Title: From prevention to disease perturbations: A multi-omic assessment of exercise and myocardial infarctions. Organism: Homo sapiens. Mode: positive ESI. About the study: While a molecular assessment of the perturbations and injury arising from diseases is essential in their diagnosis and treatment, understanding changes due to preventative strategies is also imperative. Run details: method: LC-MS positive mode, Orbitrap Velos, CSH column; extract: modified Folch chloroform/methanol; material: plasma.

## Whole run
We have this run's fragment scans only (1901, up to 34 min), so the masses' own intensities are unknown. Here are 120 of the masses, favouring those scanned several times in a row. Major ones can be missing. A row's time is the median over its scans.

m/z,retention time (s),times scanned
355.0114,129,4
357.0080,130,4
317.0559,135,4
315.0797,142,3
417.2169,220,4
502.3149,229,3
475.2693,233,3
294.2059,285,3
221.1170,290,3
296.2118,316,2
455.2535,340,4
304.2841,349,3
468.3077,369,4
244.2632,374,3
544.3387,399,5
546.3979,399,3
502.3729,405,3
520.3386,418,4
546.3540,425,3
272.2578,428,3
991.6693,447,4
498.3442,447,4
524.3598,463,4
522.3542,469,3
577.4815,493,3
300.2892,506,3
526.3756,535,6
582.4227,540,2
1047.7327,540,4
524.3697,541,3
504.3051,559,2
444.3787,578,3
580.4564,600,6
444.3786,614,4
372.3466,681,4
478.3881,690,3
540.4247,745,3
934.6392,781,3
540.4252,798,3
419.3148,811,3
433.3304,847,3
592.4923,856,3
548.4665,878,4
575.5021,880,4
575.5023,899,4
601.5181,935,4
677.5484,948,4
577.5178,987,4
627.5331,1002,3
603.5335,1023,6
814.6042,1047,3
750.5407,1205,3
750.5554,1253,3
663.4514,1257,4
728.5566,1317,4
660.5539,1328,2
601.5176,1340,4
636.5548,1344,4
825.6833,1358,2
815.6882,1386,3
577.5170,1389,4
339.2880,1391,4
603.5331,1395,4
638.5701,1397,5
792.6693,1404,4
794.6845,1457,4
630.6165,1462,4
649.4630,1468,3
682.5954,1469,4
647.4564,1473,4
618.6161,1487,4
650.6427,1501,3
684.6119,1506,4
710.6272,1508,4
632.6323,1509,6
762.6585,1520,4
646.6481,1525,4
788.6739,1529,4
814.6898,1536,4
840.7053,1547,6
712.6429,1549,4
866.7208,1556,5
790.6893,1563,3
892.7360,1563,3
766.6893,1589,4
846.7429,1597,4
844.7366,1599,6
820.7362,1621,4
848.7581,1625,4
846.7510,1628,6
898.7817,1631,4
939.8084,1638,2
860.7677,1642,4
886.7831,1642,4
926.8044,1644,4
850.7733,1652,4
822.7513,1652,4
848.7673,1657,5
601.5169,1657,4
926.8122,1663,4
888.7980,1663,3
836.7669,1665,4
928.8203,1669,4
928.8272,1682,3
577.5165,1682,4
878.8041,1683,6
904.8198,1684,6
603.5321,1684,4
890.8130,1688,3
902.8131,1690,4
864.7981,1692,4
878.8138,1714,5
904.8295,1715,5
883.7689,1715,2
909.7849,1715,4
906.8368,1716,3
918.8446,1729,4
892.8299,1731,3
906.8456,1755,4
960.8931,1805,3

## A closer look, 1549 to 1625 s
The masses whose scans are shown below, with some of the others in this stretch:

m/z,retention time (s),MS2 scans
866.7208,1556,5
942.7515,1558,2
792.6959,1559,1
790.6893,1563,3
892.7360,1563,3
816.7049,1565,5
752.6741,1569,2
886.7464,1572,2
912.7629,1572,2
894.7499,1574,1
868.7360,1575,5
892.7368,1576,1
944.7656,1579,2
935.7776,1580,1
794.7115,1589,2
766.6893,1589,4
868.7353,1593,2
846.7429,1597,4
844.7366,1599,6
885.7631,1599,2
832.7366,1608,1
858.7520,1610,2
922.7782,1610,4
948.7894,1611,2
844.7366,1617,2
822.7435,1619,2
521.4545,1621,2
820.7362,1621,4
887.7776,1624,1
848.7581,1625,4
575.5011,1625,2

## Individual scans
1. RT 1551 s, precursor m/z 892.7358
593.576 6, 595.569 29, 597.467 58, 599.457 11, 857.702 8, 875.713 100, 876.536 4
Best ion formula, uncertain: C57H98NO6+. This scan alone may not settle the call.
Fragment ions:
595.569 C41H73NO+•
857.702 C57H93O5+ (loss of H2O + NH3)
875.713 C57H95O6+ (loss of NH3)

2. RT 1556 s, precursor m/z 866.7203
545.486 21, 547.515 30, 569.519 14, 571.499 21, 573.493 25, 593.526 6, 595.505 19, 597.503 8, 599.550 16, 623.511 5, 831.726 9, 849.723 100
Best ion formula, uncertain: C55H96NO6+.

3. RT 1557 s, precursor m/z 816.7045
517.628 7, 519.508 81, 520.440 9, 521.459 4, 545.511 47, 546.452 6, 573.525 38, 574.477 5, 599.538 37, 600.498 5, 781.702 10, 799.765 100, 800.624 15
Best ion formula, uncertain: C51H94NO6+. Some main peaks are unassigned, so the spectrum may be mixed.

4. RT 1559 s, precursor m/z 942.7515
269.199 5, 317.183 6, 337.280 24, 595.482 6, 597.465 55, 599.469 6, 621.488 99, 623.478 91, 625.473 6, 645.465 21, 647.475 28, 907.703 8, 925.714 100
Best ion formula, uncertain: C61H100NO6+. This scan alone may not settle the call.

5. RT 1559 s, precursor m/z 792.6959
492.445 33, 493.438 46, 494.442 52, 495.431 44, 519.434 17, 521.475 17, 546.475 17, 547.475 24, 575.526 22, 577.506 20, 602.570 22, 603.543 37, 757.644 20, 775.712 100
Best ion formula, uncertain: C49H92NO6+. What was isolated is the M+2 isotope of that ion.

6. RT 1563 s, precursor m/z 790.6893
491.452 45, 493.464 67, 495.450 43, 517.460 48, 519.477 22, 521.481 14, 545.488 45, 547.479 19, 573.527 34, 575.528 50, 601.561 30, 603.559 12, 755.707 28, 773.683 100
Best ion formula, uncertain: C49H92NO6+. This scan alone may not settle the call.

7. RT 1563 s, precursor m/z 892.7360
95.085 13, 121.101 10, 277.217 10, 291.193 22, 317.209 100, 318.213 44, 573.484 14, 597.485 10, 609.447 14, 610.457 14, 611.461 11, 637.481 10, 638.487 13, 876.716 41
The ion is C57H98NO6+.

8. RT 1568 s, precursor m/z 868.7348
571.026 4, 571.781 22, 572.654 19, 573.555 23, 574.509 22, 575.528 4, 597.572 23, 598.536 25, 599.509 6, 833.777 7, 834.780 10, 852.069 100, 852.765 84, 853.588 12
Best ion formula, uncertain: C55H98NO6+. This scan alone may not settle the call. Some main peaks are unassigned, so the spectrum may be mixed.

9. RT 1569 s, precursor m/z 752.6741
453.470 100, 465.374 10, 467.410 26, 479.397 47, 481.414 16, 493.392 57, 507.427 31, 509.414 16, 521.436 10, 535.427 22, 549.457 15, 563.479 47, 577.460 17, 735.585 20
Best ion formula, uncertain: C46H90NO6+.

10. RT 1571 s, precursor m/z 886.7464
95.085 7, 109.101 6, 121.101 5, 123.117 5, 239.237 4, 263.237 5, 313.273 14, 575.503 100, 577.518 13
Likely formula C55H96O7 ([M+NH4]+, ion C55H100NO7+). Likely class: Glycerolipids.
Fragment ions:
95.085 C7H11+
109.101 C8H13+
121.101 C9H13+
123.117 C9H15+
239.237 C16H31O+
263.237 C18H31O+
313.273 C19H37O3+
575.503 C37H67O4+
577.518 C37H69O4+

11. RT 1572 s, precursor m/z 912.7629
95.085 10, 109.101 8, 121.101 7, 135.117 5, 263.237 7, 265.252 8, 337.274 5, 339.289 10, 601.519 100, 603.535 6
Best ion formula, uncertain: C57H102NO7+.
Fragment ions:
95.085 C7H11+
109.101 C8H13+
121.101 C9H13+
135.117 C10H15+
263.237 C18H31O+
265.252 C18H33O+
337.274 C21H37O3+
339.289 C21H39O3+
601.519 C39H69O4+
603.535 C39H71O4+

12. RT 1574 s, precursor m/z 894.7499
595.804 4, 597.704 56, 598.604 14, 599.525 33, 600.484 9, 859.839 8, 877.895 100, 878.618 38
Best ion formula, uncertain: C57H100NO6+. This scan alone may not settle the call. Some main peaks are unassigned, so the spectrum may be mixed.

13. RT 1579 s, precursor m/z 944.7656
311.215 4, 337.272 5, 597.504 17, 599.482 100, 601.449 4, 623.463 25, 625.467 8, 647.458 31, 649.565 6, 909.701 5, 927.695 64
Best ion formula, uncertain: C61H102NO6+.

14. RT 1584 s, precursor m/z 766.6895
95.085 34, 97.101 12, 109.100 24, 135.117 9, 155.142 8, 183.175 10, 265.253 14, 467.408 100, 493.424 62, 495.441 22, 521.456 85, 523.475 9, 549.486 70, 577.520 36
triacylglycerol; TG 44:1; C47H88O6; [M+NH4]+. Only the total of carbons and double bonds is known.
Fragment ions:
95.085 C7H11+
97.101 C7H13+
109.100 C8H13+
135.117 C10H15+
183.175 C12H23O+
265.253 C18H33O+
467.408 C29H55O4+
493.424 C31H57O4+
495.441 C31H59O4+
521.456 C33H61O4+
549.486 C35H65O4+
577.520 C37H69O4+

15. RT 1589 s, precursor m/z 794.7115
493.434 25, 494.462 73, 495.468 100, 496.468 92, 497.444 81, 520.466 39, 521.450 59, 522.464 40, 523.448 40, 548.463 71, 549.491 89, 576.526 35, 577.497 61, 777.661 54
Best ion formula, uncertain: C49H94NO6+. What was isolated is the M+2 isotope of that ion.

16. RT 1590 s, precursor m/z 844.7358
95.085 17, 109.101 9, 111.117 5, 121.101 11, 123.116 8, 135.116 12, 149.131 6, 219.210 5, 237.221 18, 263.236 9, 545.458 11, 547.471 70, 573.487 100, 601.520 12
Lipid: TG 50:4 (C53H94O6, [M+NH4]+).
Fragment ions:
95.085 C7H11+
109.101 C8H13+
111.117 C8H15+
121.101 C9H13+
123.116 C9H15+
135.116 C10H15+
219.210 C16H27+
237.221 C16H29O+
263.236 C18H31O+
545.458 C35H61O4+
547.471 C35H63O4+
573.487 C37H65O4+
601.520 C39H69O4+

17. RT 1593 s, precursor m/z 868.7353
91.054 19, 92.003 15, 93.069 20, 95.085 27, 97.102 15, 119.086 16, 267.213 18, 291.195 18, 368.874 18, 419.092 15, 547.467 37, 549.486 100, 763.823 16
Best ion formula, uncertain: C55H98NO6+.
Fragment ions:
91.054 C7H7+
93.069 C7H9+
95.085 C7H11+
97.102 C7H13+
119.086 C9H11+
291.195 C18H27O3+
549.486 C35H65O4+

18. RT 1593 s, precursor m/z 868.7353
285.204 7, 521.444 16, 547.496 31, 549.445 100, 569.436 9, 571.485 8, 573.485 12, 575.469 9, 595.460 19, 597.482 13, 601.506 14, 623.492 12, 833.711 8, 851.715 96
Best ion formula, uncertain: C55H98NO6+.

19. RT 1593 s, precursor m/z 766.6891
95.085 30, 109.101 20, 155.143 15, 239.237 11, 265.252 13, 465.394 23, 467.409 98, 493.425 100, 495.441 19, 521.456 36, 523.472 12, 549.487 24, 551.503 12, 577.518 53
Level 3: TG 44:1 | C47H88O6 | [M+NH4]+.
Fragment ions:
95.085 C7H11+
109.101 C8H13+
155.143 C10H19O+
239.237 C16H31O+
265.252 C18H33O+
465.394 C29H53O4+
467.409 C29H55O4+
493.425 C31H57O4+
495.441 C31H59O4+
521.456 C33H61O4+
523.472 C33H63O4+
549.487 C35H65O4+
551.503 C35H67O4+
577.518 C37H69O4+

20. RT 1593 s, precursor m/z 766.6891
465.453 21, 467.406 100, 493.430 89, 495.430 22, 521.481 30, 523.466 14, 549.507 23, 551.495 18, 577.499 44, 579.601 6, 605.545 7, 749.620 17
The ion is C47H92NO6+.

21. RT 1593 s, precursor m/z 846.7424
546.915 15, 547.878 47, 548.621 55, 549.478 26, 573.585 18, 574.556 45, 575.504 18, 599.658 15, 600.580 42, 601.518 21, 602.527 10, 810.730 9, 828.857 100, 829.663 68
Best ion formula, uncertain: C53H98NO6+. What was isolated is the M+2 isotope of that ion.

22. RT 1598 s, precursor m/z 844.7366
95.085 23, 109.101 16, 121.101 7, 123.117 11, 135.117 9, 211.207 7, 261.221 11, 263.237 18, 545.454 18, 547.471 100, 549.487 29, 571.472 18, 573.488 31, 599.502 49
Lipid: TG 50:4 (C53H94O6, [M+NH4]+).
Fragment ions:
95.085 C7H11+
109.101 C8H13+
121.101 C9H13+
123.117 C9H15+
135.117 C10H15+
261.221 C18H29O+
263.237 C18H31O+
545.454 C35H61O4+
547.471 C35H63O4+
549.487 C35H65O4+
571.472 C37H63O4+
573.488 C37H65O4+
599.502 C39H67O4+

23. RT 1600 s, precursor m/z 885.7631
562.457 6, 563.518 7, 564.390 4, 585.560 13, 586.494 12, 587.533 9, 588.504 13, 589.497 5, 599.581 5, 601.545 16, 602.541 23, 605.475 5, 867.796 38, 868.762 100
Best ion formula, uncertain: C55H101N2O6+. Another ion of the same compound would help confirm this.
Fragment ions:
563.518 C40H67O+
585.560 C40H73O2+
586.494 C38H66O4+•
587.533 C34H71N2O5+
605.475 C37H65O6+
868.762 C55H100N2O5+•

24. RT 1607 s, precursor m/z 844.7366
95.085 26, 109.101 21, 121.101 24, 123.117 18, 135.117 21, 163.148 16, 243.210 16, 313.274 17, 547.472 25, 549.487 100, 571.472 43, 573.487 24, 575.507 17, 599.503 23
Lipid: TG 50:4 (C53H94O6, [M+NH4]+). Only the total of carbons and double bonds is known.
Fragment ions:
95.085 C7H11+
109.101 C8H13+
121.101 C9H13+
123.117 C9H15+
135.117 C10H15+
163.148 C12H19+
243.210 C18H27+
313.274 C19H37O3+
547.472 C35H63O4+
549.487 C35H65O4+
571.472 C37H63O4+
573.487 C37H65O4+
599.503 C39H67O4+

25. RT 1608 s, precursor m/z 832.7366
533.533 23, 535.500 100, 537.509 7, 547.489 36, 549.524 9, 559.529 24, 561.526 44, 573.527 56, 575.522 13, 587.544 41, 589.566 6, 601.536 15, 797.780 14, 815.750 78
Best ion formula, uncertain: C52H98NO6+.

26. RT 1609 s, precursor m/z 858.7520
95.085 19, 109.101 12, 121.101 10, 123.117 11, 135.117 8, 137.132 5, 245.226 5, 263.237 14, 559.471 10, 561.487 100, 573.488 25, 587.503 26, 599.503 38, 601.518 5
Level 3: TG 51:4 | C54H96O6 | [M+NH4]+. Only the total of carbons and double bonds is known.
Fragment ions:
95.085 C7H11+
109.101 C8H13+
121.101 C9H13+
123.117 C9H15+
135.117 C10H15+
137.132 C10H17+
245.226 C18H29+
263.237 C18H31O+
559.471 C36H63O4+
561.487 C36H65O4+
573.488 C37H65O4+
587.503 C38H67O4+
599.503 C39H67O4+
601.518 C39H69O4+

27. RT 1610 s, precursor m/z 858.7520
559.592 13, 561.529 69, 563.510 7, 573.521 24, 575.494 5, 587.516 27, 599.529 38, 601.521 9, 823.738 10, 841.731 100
Best ion formula, uncertain: C54H100NO6+.

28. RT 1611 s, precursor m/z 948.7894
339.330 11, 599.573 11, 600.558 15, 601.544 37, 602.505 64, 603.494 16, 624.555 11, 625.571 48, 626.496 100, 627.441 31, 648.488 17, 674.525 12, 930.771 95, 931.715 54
The ion is C61H104NO6+. What was isolated is the M+2 isotope of that ion.

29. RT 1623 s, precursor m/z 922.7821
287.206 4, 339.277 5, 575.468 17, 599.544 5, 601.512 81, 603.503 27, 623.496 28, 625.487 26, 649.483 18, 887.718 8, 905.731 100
The ion is C59H104NO6+.

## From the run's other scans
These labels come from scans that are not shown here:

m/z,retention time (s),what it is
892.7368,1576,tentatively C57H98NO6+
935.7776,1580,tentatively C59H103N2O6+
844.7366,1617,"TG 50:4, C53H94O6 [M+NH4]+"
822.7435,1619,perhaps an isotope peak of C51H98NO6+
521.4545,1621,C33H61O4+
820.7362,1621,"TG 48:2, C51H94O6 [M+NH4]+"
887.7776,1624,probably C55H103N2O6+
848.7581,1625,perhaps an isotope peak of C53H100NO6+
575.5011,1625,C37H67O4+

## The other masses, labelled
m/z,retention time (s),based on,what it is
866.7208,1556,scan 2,tentatively C55H96NO6+
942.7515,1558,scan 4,tentatively C61H100NO6+
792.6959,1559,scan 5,perhaps an isotope peak of C49H92NO6+
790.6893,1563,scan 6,tentatively C49H92NO6+
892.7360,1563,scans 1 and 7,tentatively C57H98NO6+
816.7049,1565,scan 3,tentatively C51H94NO6+ (the spectrum may be mixed)
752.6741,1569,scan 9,tentatively C46H90NO6+
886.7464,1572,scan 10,probably C55H96O7 [M+NH4]+
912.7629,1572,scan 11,tentatively C57H102NO7+
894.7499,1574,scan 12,tentatively C57H100NO6+ (the spectrum may be mixed)
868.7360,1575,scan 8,tentatively C55H98NO6+ (the spectrum may be mixed)
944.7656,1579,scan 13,tentatively C61H102NO6+
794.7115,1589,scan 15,perhaps an isotope peak of C49H94NO6+
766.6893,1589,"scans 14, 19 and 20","TG 44:1, C47H88O6 [M+NH4]+"
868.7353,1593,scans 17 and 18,tentatively C55H98NO6+
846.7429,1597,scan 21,perhaps an isotope peak of C53H98NO6+
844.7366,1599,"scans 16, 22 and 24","TG 50:4, C53H94O6 [M+NH4]+"
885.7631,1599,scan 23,tentatively C55H101N2O6+
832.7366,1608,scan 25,tentatively C52H98NO6+
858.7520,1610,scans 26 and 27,"TG 51:4, C54H96O6 [M+NH4]+"
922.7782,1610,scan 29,probably C59H104NO6+
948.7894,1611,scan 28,perhaps an isotope peak of C61H104NO6+